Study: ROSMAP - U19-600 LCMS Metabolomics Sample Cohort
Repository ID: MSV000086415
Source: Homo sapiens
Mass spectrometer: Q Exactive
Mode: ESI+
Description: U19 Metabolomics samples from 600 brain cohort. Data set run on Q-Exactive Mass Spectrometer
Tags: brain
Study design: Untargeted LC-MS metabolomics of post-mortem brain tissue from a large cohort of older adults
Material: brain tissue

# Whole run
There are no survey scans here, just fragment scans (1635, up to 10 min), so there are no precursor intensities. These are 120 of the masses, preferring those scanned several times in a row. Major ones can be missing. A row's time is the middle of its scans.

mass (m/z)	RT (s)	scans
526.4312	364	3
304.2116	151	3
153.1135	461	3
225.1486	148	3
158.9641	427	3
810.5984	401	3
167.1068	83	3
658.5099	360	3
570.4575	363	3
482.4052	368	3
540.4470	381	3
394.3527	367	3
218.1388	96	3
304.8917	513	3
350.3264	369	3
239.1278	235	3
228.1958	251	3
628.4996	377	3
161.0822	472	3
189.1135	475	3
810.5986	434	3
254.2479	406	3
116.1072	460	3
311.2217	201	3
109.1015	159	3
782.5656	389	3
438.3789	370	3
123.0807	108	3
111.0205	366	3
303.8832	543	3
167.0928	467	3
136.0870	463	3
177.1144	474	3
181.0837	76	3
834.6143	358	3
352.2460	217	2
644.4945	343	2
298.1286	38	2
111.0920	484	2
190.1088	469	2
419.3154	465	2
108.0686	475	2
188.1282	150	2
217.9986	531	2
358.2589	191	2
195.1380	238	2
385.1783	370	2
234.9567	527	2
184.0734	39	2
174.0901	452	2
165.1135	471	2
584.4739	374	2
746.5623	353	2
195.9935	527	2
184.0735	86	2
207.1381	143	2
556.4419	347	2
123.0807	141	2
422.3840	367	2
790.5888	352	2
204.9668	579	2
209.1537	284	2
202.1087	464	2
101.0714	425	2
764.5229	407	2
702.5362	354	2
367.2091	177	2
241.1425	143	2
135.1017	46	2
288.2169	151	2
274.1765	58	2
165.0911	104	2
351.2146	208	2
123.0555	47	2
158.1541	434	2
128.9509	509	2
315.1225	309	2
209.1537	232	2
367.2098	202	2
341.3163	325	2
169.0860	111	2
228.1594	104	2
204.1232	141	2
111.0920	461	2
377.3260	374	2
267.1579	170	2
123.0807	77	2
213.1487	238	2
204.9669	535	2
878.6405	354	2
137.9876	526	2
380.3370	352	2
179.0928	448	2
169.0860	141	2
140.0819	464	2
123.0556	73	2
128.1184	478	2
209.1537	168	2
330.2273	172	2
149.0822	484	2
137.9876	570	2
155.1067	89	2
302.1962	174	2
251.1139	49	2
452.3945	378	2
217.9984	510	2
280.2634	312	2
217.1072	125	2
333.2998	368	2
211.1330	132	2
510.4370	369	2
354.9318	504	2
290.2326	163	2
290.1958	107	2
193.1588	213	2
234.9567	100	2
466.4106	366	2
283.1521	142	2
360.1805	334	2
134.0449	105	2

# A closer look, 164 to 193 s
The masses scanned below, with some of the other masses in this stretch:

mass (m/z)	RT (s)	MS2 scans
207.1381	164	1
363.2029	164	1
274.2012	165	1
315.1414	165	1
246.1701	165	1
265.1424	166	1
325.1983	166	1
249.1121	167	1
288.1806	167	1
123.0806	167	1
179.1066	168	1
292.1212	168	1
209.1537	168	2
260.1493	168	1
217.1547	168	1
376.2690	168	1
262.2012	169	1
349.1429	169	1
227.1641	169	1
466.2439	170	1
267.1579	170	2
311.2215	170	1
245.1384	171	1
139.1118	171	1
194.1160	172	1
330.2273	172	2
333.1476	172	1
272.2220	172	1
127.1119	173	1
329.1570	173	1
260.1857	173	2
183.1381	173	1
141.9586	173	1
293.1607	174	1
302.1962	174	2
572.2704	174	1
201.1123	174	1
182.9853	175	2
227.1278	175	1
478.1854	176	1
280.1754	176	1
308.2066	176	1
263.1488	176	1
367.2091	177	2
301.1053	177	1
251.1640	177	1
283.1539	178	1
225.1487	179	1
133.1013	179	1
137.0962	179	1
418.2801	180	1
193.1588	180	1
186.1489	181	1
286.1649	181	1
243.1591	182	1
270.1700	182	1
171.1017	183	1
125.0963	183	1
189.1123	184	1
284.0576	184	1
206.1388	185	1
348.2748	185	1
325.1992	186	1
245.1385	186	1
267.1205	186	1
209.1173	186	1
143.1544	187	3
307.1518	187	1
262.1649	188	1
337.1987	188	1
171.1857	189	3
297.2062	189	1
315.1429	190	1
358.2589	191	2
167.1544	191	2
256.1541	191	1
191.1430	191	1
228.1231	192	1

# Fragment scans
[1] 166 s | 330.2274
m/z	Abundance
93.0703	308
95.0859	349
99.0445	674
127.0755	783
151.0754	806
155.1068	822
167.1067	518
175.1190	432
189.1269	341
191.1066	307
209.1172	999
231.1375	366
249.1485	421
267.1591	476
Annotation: Best ion formula, uncertain: C17H32NO5+. Confidence 0.79.
Peak formulas, by exact mass:
267.1591: C15H23O4+
249.1485: C15H21O3+
167.1067: C10H15O2+
155.1068: C9H15O2+
151.0754: C9H11O2+
127.0755: C7H11O2+
99.0445: C5H7O2+
95.0859: C7H11+
93.0703: C7H9+

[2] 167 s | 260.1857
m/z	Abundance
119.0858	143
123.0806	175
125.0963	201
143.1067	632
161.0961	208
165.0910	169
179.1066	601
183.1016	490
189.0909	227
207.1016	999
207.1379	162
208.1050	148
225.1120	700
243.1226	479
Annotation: Ion C13H26NO4+, likely [M+NH4]+ of C13H22O4; structure open. Confidence 0.91.
Peak formulas, by exact mass:
207.1379: C13H19O2+ (2 H2O + NH3 lost)
183.1016: C10H15O3+
179.1066: C11H15O2+
165.0910: C10H13O2+
161.0961: C11H13O+
143.1067: C8H15O2+
125.0963: C8H13O+
123.0806: C8H11O+
119.0858: C9H11+

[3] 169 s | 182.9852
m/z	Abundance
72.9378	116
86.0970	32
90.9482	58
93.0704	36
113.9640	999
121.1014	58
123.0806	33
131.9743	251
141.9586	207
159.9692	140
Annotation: Reads as inorganic or metal-containing ion. Confidence 0.80.

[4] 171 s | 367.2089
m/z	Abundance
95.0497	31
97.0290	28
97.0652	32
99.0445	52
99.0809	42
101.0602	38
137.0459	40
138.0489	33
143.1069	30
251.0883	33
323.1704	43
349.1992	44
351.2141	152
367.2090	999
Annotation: Best ion formula, uncertain: C18H32NaO6+. This scan alone may not settle the call.

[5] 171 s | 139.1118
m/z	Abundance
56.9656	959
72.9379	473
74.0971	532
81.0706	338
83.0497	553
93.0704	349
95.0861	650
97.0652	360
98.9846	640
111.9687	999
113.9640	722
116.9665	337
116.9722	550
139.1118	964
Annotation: Mass differences fit C3H6 to 97.0652, C2H6O to 93.0704, C4H8 to 83.0497. Low-mass fragments fit 97.0652 C6H9O+, 95.0861 C7H11+, 93.0704 C7H9+, 83.0497 C5H7O+.

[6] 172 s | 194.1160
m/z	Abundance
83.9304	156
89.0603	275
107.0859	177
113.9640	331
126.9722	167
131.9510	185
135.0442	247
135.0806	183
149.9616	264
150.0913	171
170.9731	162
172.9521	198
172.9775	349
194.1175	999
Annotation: Reads as inorganic or metal-containing ion. Confidence 0.80.

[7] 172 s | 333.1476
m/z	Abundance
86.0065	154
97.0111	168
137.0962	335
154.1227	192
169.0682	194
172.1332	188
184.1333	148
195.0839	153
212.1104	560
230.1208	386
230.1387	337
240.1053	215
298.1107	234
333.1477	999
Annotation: Ion C14H25N2O5S+, likely [M+H]+ of C14H24N2O5S; structure open. Confidence 0.91.
Peak formulas, by exact mass:
333.1477: C14H25N2O5S+ precursor
298.1107: C14H20NO4S+ (H2O + NH3 lost)
240.1053: C12H18NO2S+ (C2H7NO3 lost)
230.1387: C11H20NO4+
230.1208: C11H20NO2S+
212.1104: C11H18NOS+
195.0839: C11H15OS+
184.1333: C10H18NO2+
172.1332: C9H18NO2+
169.0682: C9H13OS+
154.1227: C9H16NO+
137.0962: C9H13O+
97.0111: C5H5S+
86.0065: C3H4NS+
Ranked candidates for C14H24N2O5S [M+H]+:
O=C(O)CCCCCCCC1NC(C(=O)NCC(=O)O)CS1 (in silico) 17%
none of these 83%

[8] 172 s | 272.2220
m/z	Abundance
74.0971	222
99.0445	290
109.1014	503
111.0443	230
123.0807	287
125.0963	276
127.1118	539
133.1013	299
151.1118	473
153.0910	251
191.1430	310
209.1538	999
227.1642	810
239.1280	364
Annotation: Ion formula C15H30NO3+; adduct and structure open. Confidence 0.99.
Peak formulas, by exact mass:
227.1642: C13H23O3+ (C2H7N lost)
209.1538: C13H21O2+
191.1430: C13H19O+
133.1013: C10H13+
127.1118: C8H15O+
125.0963: C8H13O+
123.0807: C8H11O+
111.0443: C6H7O2+
109.1014: C8H13+
99.0445: C5H7O2+

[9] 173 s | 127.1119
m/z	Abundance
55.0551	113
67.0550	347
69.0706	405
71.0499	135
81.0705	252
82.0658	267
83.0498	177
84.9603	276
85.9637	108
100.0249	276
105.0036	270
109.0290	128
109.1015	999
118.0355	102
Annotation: Ion formula C8H15O+; adduct and structure open. Confidence 1.00.
Peak formulas, by exact mass:
109.1015: C8H13+ (H2O lost)
83.0498: C5H7O+ (C3H8 lost)
81.0705: C6H9+ (C2H6O lost)
71.0499: C4H7O+ (C4H8 lost)
69.0706: C5H9+ (C3H6O lost)
67.0550: C5H7+ (C3H8O lost)
55.0551: C4H7+ (C4H8O lost)
Ranked candidates for C8H14O [M+H]+:
sulcatone, CC(=O)CCC=C(C)C 17%
5-Octen-2-one, CCC=CCCC(C)=O 5%
5-Methyl-5-hepten-2-one, CC=C(C)CCC(C)=O 5%
none of these 73%

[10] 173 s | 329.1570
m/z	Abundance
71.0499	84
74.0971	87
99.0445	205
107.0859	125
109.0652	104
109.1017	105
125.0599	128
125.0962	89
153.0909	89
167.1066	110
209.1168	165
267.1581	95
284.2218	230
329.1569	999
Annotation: Best ion formula, uncertain: C14H26NaO7+. This spectrum alone may not be enough to confirm it. Confidence 0.59.
Peak formulas, by exact mass:
329.1569: C14H26NaO7+ precursor
267.1581: C13H24NaO4+ (CH2O3 lost)
209.1168: C12H17O3+
167.1066: C10H15O2+
153.0909: C9H13O2+
125.0962: C8H13O+
125.0599: C7H9O2+
109.1017: C8H13+
109.0652: C7H9O+
107.0859: C8H11+
99.0445: C5H7O2+
71.0499: C4H7O+

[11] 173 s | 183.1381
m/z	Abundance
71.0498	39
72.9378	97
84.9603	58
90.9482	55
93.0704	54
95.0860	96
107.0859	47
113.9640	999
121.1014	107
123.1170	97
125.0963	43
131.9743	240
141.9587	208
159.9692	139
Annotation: Ion C11H19O2+, likely [M+H]+ of C11H18O2; structure open. Some main peaks are unassigned, so the spectrum may be mixed.

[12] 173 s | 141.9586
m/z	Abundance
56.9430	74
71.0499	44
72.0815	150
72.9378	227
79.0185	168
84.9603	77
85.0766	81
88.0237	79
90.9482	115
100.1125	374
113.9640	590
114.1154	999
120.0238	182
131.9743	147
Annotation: Probably not a sample metabolite as such: iron adduct ion, FeC3H4NO2+. This scan alone may not settle the call. Confidence 0.95.

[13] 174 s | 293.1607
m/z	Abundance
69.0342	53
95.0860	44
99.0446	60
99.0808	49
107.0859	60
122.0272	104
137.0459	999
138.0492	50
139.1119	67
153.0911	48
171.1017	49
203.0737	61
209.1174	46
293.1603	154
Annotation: Low-mass fragments fit 139.1119 C9H15O+, 137.0459 C5H5N4O+, 99.0446 C5H7O2+. Tentative formulas, best first: C14H21N4O3+ 0.33; C14H29O2S2+ 0.10.

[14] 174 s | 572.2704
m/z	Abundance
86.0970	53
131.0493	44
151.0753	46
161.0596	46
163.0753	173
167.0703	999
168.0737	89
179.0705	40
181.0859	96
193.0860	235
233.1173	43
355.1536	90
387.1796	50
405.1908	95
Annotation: [M+NH4]+ of C27H38O12; a weak lead is Ssioriside, COc1cc(CC(CO)C(COC2OCC(O)C(O)C2O)Cc2cc(OC)c(O)c(OC)c2)cc(OC)c1O or something close to it. Confidence 0.69. Likely class: Lignan glycosides.
Peak formulas, by exact mass:
405.1908: C22H29O7+
233.1173: C14H17O3+
193.0860: C11H13O3+
181.0859: C10H13O3+
167.0703: C9H11O3+
163.0753: C10H11O2+
161.0596: C10H9O2+
151.0753: C9H11O2+
131.0493: C9H7O+

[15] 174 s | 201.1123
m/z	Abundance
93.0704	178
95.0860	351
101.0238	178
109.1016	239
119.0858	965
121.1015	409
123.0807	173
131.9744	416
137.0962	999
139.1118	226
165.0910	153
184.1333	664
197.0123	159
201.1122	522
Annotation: Ion C10H17O4+, likely [M+H]+ of C10H16O4; structure open. Confidence 0.91.
Peak formulas, by exact mass:
201.1122: C10H17O4+ precursor
165.0910: C10H13O2+ (2 H2O lost)
139.1118: C9H15O+ (CH2O3 lost)
137.0962: C9H13O+ (CH2O2 + H2O lost)
123.0807: C8H11O+ (C2H6O3 lost)
121.1015: C9H13+ (CH4O4 lost)
119.0858: C9H11+
109.1016: C8H13+ (C2H4O4 lost)
101.0238: C4H5O3+
95.0860: C7H11+
93.0704: C7H9+

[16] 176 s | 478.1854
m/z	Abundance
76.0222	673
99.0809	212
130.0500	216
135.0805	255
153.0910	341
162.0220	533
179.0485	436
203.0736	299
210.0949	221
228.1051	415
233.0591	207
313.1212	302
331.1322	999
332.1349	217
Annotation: Ion C19H32N3O9S+, likely [M+H]+ of C19H31N3O9S; structure open. Confidence 0.98.
Peak formulas, by exact mass:
331.1322: C14H23N2O5S+
233.0591: C8H13N2O4S+
228.1051: C11H18NO2S+
210.0949: C11H16NOS+
203.0736: C9H15O3S+
179.0485: C5H11N2O3S+
162.0220: C5H8NO3S+
153.0910: C9H13O2+
135.0805: C9H11O+
130.0500: C5H8NO3+
99.0809: C6H11O+
76.0222: C2H6NS+
Ranked candidates for C19H31N3O9S [M+H]+:
CCCCCC(=O)C(CC(=O)O)SCC(NC(=O)CCC(N)C(=O)O)C(=O)NCC(=O)O (in silico) 5%
NC(CCC(=O)NC(CSC1CC(=O)OC1CCCCCO)C(=O)NCC(=O)O)C(=O)O (in silico) 4%
CCCCCC(=O)CC(SCC(NC(=O)CCC(N)C(=O)O)C(=O)NCC(=O)O)C(=O)O (in silico) 3%
none of these 88%

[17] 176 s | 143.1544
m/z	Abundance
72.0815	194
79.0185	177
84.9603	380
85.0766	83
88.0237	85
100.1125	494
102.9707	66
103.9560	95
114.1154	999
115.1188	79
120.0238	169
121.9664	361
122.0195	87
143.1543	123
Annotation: Ion C8H19N2+, likely [M+H]+ of C8H18N2; structure open. Confidence 0.73.
Peak formulas, by exact mass:
143.1543: C8H19N2+ precursor
100.1125: C6H14N+ (C2H5N lost)
85.0766: C4H9N2+ (C4H10 lost)
72.0815: C4H10N+ (C4H9N lost)

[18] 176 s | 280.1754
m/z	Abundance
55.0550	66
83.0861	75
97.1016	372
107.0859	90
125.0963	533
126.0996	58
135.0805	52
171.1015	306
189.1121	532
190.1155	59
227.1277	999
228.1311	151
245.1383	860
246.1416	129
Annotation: Ion C12H26NO6+, likely [M+NH4]+ of C12H22O6; structure open. Confidence 1.00.
Peak formulas, by exact mass:
245.1383: C12H21O5+ (H2O + NH3 lost)
227.1277: C12H19O4+ (2 H2O + NH3 lost)
189.1121: C9H17O4+ (C3H9NO2 lost)
171.1015: C9H15O3+
135.0805: C9H11O+
125.0963: C8H13O+
107.0859: C8H11+
97.1016: C7H13+
83.0861: C6H11+
55.0550: C4H7+

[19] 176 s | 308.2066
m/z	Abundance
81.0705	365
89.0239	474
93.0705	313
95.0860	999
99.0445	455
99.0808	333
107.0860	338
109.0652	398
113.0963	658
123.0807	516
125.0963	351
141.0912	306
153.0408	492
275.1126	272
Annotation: Ion C14H30NO6+, likely [M+NH4]+ of C14H26O6; structure open. Confidence 0.80.
Peak formulas, by exact mass:
141.0912: C8H13O2+
125.0963: C8H13O+
123.0807: C8H11O+
113.0963: C7H13O+
109.0652: C7H9O+
107.0860: C8H11+
99.0808: C6H11O+
99.0445: C5H7O2+
95.0860: C7H11+
93.0705: C7H9+
89.0239: C3H5O3+
81.0705: C6H9+

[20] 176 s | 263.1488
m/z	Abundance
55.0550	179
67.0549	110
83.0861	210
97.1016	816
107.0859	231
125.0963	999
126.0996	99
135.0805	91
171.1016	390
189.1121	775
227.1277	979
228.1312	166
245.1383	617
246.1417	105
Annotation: Elutes with scan 18, and the two masses fit one molecule, C12H22O6, as [M+NH4]+ there and [M+H]+ here. C12H22O6, [M+H]+: MG 9:1;O2 or an isomer (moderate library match).
Peak formulas, by exact mass:
245.1383: C12H21O5+ (H2O lost)
227.1277: C12H19O4+ (2 H2O lost)
189.1121: C9H17O4+ (C3H6O2 lost)
171.1016: C9H15O3+ (C3H8O3 lost)
135.0805: C9H11O+
125.0963: C8H13O+
107.0859: C8H11+
97.1016: C7H13+
83.0861: C6H11+
67.0549: C5H7+
55.0550: C4H7+

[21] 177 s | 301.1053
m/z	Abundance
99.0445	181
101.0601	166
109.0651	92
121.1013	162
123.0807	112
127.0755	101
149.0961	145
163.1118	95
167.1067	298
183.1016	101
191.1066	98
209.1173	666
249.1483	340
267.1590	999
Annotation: Comes out with scan 20, and the two masses fit one molecule, C12H22O6, as [M+H]+ there and [M+K]+ here. Going by this scan only: Low-mass fragments fit 163.1118 C11H15O+, 149.0961 C10H13O+, 127.0755 C7H11O2+, 123.0807 C8H11O+, 121.1013 C9H13+, 109.0651 C7H9O+, 101.0601 C5H9O2+, 99.0445 C5H7O2+.

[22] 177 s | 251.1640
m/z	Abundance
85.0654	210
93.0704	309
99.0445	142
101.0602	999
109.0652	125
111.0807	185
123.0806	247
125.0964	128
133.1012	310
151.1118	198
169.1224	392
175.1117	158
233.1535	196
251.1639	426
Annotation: Ion formula C15H23O3+; adduct and structure open. Confidence 1.00.
Peak formulas, by exact mass:
251.1639: C15H23O3+ precursor
233.1535: C15H21O2+ (H2O lost)
175.1117: C12H15O+ (C3H8O2 lost)
169.1224: C10H17O2+ (C5H6O lost)
151.1118: C10H15O+
133.1012: C10H13+
125.0964: C8H13O+
123.0806: C8H11O+
111.0807: C7H11O+
109.0652: C7H9O+
101.0602: C5H9O2+
99.0445: C5H7O2+
93.0704: C7H9+
85.0654: C5H9O+

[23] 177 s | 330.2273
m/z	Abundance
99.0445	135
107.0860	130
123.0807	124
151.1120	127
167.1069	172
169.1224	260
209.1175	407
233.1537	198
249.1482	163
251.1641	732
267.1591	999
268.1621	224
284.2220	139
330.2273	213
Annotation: Ion C17H32NO5+, likely [M+NH4]+ of C17H28O5; structure open. Confidence 0.85.
Peak formulas, by exact mass:
330.2273: C17H32NO5+ precursor
284.2220: C16H30NO3+ (CH2O2 lost)
267.1591: C15H23O4+
251.1641: C15H23O3+
233.1537: C15H21O2+
169.1224: C10H17O2+
167.1069: C10H15O2+
151.1120: C10H15O+
123.0807: C8H11O+
107.0860: C8H11+
99.0445: C5H7O2+
Ranked candidates for C17H28O5 [M+NH4]+:
Arteether, CCOC1OC2OC3(C)CCC4C(C)CCC(C1C)C24OO3 23%
none of these 77%

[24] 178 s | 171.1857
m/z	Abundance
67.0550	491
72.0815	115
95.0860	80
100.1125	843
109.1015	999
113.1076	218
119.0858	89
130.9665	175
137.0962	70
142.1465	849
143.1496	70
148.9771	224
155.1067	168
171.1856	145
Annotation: Ion C10H23N2+, likely [M+H]+ of C10H22N2; structure open. Confidence 0.84.
Peak formulas, by exact mass:
171.1856: C10H23N2+ precursor
113.1076: C6H13N2+ (C4H10 lost)
100.1125: C6H14N+ (C4H9N lost)
72.0815: C4H10N+ (C6H13N lost)
67.0550: C5H7+

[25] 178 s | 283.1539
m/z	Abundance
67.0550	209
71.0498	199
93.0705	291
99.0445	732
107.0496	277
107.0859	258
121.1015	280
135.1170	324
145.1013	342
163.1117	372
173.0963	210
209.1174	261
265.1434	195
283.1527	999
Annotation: Mass differences fit H2O to 265.1434, C6H10O5 to 121.1015. Low-mass fragments fit 145.1013 C11H13+, 135.1170 C10H15+, 121.1015 C9H13+, 107.0859 C8H11+, 107.0496 C7H7O+, 99.0445 C5H7O2+, 93.0705 C7H9+.

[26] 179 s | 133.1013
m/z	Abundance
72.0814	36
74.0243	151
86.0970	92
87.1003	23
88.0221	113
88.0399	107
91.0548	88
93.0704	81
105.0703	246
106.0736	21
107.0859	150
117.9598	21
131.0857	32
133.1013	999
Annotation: Mass differences fit C2H4 to 105.0703, C3H6 to 91.0548. Low-mass fragments fit 131.0857 C10H11+, 107.0859 C8H11+, 105.0703 C8H9+, 93.0704 C7H9+, 91.0548 C7H7+.

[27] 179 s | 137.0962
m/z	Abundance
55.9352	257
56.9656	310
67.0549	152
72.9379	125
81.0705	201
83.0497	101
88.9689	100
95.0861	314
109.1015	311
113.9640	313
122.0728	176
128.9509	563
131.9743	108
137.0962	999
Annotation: Ion C9H13O+, likely [M+H]+ of C9H12O; structure open.

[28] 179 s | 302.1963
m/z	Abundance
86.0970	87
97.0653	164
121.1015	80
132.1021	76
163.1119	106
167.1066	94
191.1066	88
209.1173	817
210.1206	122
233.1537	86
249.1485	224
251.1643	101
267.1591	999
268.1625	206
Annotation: Ion C15H28NO5+, likely [M+NH4]+ of C15H24O5; structure open. Confidence 0.96.
Peak formulas, by exact mass:
267.1591: C15H23O4+ (H2O + NH3 lost)
249.1485: C15H21O3+ (2 H2O + NH3 lost)
209.1173: C12H17O3+
191.1066: C12H15O2+
167.1066: C10H15O2+
163.1119: C11H15O+
121.1015: C9H13+
97.0653: C6H9O+

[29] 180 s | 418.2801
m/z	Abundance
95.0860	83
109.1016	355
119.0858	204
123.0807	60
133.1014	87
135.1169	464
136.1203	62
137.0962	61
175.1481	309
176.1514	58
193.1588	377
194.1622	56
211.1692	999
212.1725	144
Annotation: Ion C21H40NO7+, likely [M+NH4]+ of C21H36O7; structure open. Confidence 0.89.
Peak formulas, by exact mass:
211.1692: C13H23O2+
193.1588: C13H21O+
175.1481: C13H19+
137.0962: C9H13O+
135.1169: C10H15+
133.1014: C10H13+
123.0807: C8H11O+
119.0858: C9H11+
109.1016: C8H13+
95.0860: C7H11+

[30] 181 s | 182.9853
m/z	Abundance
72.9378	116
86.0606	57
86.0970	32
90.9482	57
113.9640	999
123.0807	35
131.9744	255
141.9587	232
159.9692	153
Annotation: Reads as inorganic or metal-containing ion. Confidence 0.80.

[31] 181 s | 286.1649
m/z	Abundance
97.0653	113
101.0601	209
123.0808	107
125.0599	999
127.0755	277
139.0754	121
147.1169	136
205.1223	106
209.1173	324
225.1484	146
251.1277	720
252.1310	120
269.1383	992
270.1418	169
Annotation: Ion C14H24NO5+, likely [M+NH4]+ of C14H20O5; structure open. Confidence 1.00.
Peak formulas, by exact mass:
269.1383: C14H21O5+ (NH3 lost)
251.1277: C14H19O4+ (H2O + NH3 lost)
225.1484: C13H21O3+ (CH3NO2 lost)
209.1173: C12H17O3+ (C2H7NO2 lost)
205.1223: C13H17O2+
147.1169: C11H15+
139.0754: C8H11O2+
127.0755: C7H11O2+
125.0599: C7H9O2+
123.0808: C8H11O+
101.0601: C5H9O2+
97.0653: C6H9O+

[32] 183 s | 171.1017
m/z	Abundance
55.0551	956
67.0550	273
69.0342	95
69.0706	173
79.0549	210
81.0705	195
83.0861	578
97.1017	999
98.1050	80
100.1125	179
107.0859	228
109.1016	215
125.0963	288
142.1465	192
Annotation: Ion C9H15O3+, likely [M+H]+ of C9H14O3; structure open. Confidence 0.75.
Peak formulas, by exact mass:
125.0963: C8H13O+ (CH2O2 lost)
109.1016: C8H13+ (CH2O3 lost)
107.0859: C8H11+ (CH2O2 + H2O lost)
97.1017: C7H13+ (C2H2O3 lost)
83.0861: C6H11+ (C3H4O3 lost)
81.0705: C6H9+ (C3H6O3 lost)
79.0549: C6H7+ (C3H8O3 lost)
69.0706: C5H9+
69.0342: C4H5O+
67.0550: C5H7+
55.0551: C4H7+

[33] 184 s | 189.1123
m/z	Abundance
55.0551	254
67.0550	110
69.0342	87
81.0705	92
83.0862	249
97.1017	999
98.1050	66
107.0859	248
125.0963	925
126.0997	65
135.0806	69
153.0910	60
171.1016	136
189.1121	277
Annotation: C9H16O4, seen as [M+H]+. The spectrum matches Azelaic acid, O=C(O)CCCCCCCC(=O)O (MSI level 2). Lipid shorthand: FA 9:1;O2.
Peak formulas, by exact mass:
189.1121: C9H17O4+ precursor
171.1016: C9H15O3+ (H2O lost)
153.0910: C9H13O2+ (2 H2O lost)
135.0806: C9H11O+ (3 H2O lost)
125.0963: C8H13O+ (CH2O2 + H2O lost)
107.0859: C8H11+
97.1017: C7H13+ (C2H4O4 lost)
83.0862: C6H11+
81.0705: C6H9+
69.0342: C4H5O+
67.0550: C5H7+
55.0551: C4H7+

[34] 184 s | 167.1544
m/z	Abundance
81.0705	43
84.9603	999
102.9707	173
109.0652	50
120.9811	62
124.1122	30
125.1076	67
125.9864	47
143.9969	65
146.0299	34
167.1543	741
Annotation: Best ion formula, uncertain: C10H19N2+. This spectrum alone may not be enough to confirm it. Some main peaks are unassigned, so the spectrum may be mixed.

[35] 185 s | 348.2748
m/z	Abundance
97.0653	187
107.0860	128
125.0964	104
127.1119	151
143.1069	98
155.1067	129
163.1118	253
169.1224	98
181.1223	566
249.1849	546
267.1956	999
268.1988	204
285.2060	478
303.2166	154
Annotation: Ion C18H38NO5+, likely [M+NH4]+ of C18H34O5; structure open. Confidence 0.93.
Peak formulas, by exact mass:
303.2166: C16H31O5+ (C2H7N lost)
285.2060: C16H29O4+
267.1956: C16H27O3+
249.1849: C16H25O2+
181.1223: C11H17O2+
169.1224: C10H17O2+
163.1118: C11H15O+
155.1067: C9H15O2+
143.1069: C8H15O2+
127.1119: C8H15O+
125.0964: C8H13O+
107.0860: C8H11+
97.0653: C6H9O+

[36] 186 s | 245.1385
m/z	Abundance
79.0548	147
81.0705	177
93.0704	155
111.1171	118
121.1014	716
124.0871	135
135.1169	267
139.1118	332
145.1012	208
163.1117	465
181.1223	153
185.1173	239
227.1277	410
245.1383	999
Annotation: Ion C12H21O5+, likely [M+H]+ of C12H20O5; structure open. Confidence 0.94.
Peak formulas, by exact mass:
245.1383: C12H21O5+ precursor
227.1277: C12H19O4+ (H2O lost)
185.1173: C10H17O3+ (C2H4O2 lost)
181.1223: C11H17O2+ (CH2O2 + H2O lost)
163.1117: C11H15O+
145.1012: C11H13+
139.1118: C9H15O+
135.1169: C10H15+
121.1014: C9H13+
111.1171: C8H15+
93.0704: C7H9+
81.0705: C6H9+
79.0548: C6H7+
Ranked candidates for C12H20O5 [M+H]+:
Pandangolide 1a, CC1CCCCCC(O)C(=O)C(O)CC(=O)O1 9%
6-[5-(carboxymethyl)oxolan-2-yl]hexanoic acid, O=C(O)CCCCCC1CCC(CC(=O)O)O1 5%
O=C(O)CCCCCCCC1OC(=O)CC1O 3%
none of these 83%

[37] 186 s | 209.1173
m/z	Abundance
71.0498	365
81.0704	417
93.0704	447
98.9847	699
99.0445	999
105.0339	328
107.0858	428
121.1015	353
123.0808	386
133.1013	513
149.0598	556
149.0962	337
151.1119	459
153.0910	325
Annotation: Elutes with scan 36, and the two masses fit one molecule, C12H20O5, as [M+H]+ there and [M+H-2H2O]+ here. The ion is then C12H17O3+.
Peak formulas, by exact mass:
153.0910: C9H13O2+ (C3H4O lost)
151.1119: C10H15O+ (C2H2O2 lost)
149.0962: C10H13O+ (C2H4O2 lost)
149.0598: C9H9O2+ (C3H8O lost)
133.1013: C10H13+ (C2H4O3 lost)
123.0808: C8H11O+ (C4H6O2 lost)
121.1015: C9H13+ (C3H4O3 lost)
107.0858: C8H11+
105.0339: C7H5O+
99.0445: C5H7O2+
93.0704: C7H9+
81.0704: C6H9+
71.0498: C4H7O+

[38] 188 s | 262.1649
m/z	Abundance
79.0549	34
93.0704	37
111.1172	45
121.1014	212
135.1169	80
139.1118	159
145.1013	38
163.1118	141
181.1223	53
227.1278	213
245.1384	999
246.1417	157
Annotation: Elutes with scan 36, and the two masses fit one molecule, C12H20O5, as [M+H]+ there and [M+NH4]+ here. That would make the ion C12H24NO5+.
Peak formulas, by exact mass:
245.1384: C12H21O5+ (NH3 lost)
227.1278: C12H19O4+ (H2O + NH3 lost)
181.1223: C11H17O2+
163.1118: C11H15O+
139.1118: C9H15O+
135.1169: C10H15+
121.1014: C9H13+
111.1172: C8H15+

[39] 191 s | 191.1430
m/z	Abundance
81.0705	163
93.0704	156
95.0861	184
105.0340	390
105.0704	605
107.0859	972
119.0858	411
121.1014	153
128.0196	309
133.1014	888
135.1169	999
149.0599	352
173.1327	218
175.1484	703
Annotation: Ion formula C13H19O+; adduct and structure open. Confidence 1.00.
Peak formulas, by exact mass:
173.1327: C13H17+ (H2O lost)
135.1169: C10H15+ (C3H4O lost)
133.1014: C10H13+ (C3H6O lost)
121.1014: C9H13+ (C4H6O lost)
119.0858: C9H11+ (C4H8O lost)
107.0859: C8H11+ (C5H8O lost)
105.0704: C8H9+ (C5H10O lost)
105.0340: C7H5O+ (C6H14 lost)
95.0861: C7H11+ (C6H8O lost)
93.0704: C7H9+ (C6H10O lost)
81.0705: C6H9+

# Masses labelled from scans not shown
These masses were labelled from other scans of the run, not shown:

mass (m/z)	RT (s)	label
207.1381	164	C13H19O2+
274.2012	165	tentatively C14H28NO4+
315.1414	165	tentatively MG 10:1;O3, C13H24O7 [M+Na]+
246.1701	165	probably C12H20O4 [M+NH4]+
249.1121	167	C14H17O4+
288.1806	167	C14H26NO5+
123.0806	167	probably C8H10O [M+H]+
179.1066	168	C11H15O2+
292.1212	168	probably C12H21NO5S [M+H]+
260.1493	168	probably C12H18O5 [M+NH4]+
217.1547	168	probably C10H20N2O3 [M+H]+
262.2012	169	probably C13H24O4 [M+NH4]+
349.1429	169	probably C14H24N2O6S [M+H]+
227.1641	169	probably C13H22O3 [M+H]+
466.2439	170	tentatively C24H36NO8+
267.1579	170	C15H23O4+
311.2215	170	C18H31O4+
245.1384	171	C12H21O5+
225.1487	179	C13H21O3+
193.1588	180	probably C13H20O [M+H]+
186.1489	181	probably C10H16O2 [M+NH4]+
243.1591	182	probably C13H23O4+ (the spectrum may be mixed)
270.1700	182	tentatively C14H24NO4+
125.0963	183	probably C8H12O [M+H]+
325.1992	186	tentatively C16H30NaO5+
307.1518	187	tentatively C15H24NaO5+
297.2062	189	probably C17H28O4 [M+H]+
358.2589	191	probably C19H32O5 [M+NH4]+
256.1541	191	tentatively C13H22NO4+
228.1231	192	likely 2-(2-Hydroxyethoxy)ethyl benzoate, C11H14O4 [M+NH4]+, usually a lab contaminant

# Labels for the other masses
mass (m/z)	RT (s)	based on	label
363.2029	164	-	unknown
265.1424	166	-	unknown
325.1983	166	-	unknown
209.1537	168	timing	probably [M+H-H2O]+ of the molecule that gives 227.1641 (C13H22O3)
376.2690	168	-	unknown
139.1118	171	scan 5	unknown
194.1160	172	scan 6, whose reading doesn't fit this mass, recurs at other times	unknown (perhaps background, or a peak's tail)
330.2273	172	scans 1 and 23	probably C17H28O5 [M+NH4]+
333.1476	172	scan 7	probably C14H24N2O5S [M+H]+
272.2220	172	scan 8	C15H30NO3+
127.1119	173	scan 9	C8H15O+
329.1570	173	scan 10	tentatively C14H26NaO7+
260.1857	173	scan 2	probably C13H22O4 [M+NH4]+
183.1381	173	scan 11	probably C11H18O2 [M+H]+ (the spectrum may be mixed)
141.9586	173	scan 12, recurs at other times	probably an iron adduct ion (perhaps background, or a peak's tail)
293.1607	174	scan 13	unknown
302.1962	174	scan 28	probably C15H24O5 [M+NH4]+
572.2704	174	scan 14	tentatively Ssioriside or an isomer, C27H38O12 [M+NH4]+
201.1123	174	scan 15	probably C10H16O4 [M+H]+
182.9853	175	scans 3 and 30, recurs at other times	probably an inorganic or metal-containing ion (perhaps background, or a peak's tail)
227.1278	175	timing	probably [M+H-2H2O]+ of the molecule that gives 263.1488 (tentatively MG 9:1;O2 or an isomer)
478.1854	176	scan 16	probably C19H31N3O9S [M+H]+
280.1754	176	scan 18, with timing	probably [M+NH4]+ of the molecule that gives 263.1488 (tentatively MG 9:1;O2 or an isomer)
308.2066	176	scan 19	probably C14H26O6 [M+NH4]+
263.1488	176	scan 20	tentatively MG 9:1;O2 or an isomer, C12H22O6 [M+H]+
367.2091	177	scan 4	tentatively C18H32NaO6+
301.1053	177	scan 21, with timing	probably [M+K]+ of the molecule that gives 263.1488 (tentatively MG 9:1;O2 or an isomer)
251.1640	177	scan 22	C15H23O3+
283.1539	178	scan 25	unknown
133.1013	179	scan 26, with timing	probably [M+H-2H2O]+ of the molecule that gives 186.1489 (C10H16O2)
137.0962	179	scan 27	probably C9H12O [M+H]+
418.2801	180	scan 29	probably C21H36O7 [M+NH4]+
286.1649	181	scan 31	probably C14H20O5 [M+NH4]+
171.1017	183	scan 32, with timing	probably [M+H-H2O]+ of the molecule that gives 189.1123 (putatively Azelaic acid)
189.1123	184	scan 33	putatively Azelaic acid, C9H16O4 [M+H]+
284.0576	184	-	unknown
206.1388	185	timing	probably [M+NH4]+ of the molecule that gives 189.1123 (putatively Azelaic acid)
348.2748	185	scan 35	probably C18H34O5 [M+NH4]+
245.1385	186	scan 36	probably C12H20O5 [M+H]+
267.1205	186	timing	probably [M+Na]+ of the molecule that gives 245.1385 (C12H20O5)
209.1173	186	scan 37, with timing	probably [M+H-2H2O]+ of the molecule that gives 245.1385 (C12H20O5)
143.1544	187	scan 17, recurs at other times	probably C8H18N2 [M+H]+ (perhaps background, or a peak's tail)
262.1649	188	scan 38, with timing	probably [M+NH4]+ of the molecule that gives 245.1385 (C12H20O5)
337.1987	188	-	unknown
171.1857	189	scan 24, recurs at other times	probably C10H22N2 [M+H]+ (perhaps background, or a peak's tail)
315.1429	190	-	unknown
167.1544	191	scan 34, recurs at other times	tentatively C10H19N2+ (the spectrum may be mixed) (perhaps background, or a peak's tail)
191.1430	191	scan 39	C13H19O+

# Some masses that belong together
- At 169 s, 2 masses probably come from one molecule, C13H22O3: 227.1641 [M+H]+ and 209.1537 [M+H-H2O]+.
- At 176 s, 4 masses probably come from one molecule, tentatively MG 9:1;O2 or an isomer (C12H22O6): 263.1488 [M+H]+, 280.1754 [M+NH4]+, 301.1053 [M+K]+ and 227.1278 [M+H-2H2O]+.
- At 181 s, 2 masses probably come from one molecule, C10H16O2: 186.1489 [M+NH4]+ and 133.1013 [M+H-2H2O]+.
- At 184 s, 3 masses probably come from one molecule, putatively Azelaic acid (C9H16O4): 189.1123 [M+H]+, 206.1388 [M+NH4]+ and 171.1017 [M+H-H2O]+.
- At 186 s, 4 masses probably come from one molecule, C12H20O5: 245.1385 [M+H]+, 267.1205 [M+Na]+, 262.1649 [M+NH4]+ and 209.1173 [M+H-2H2O]+.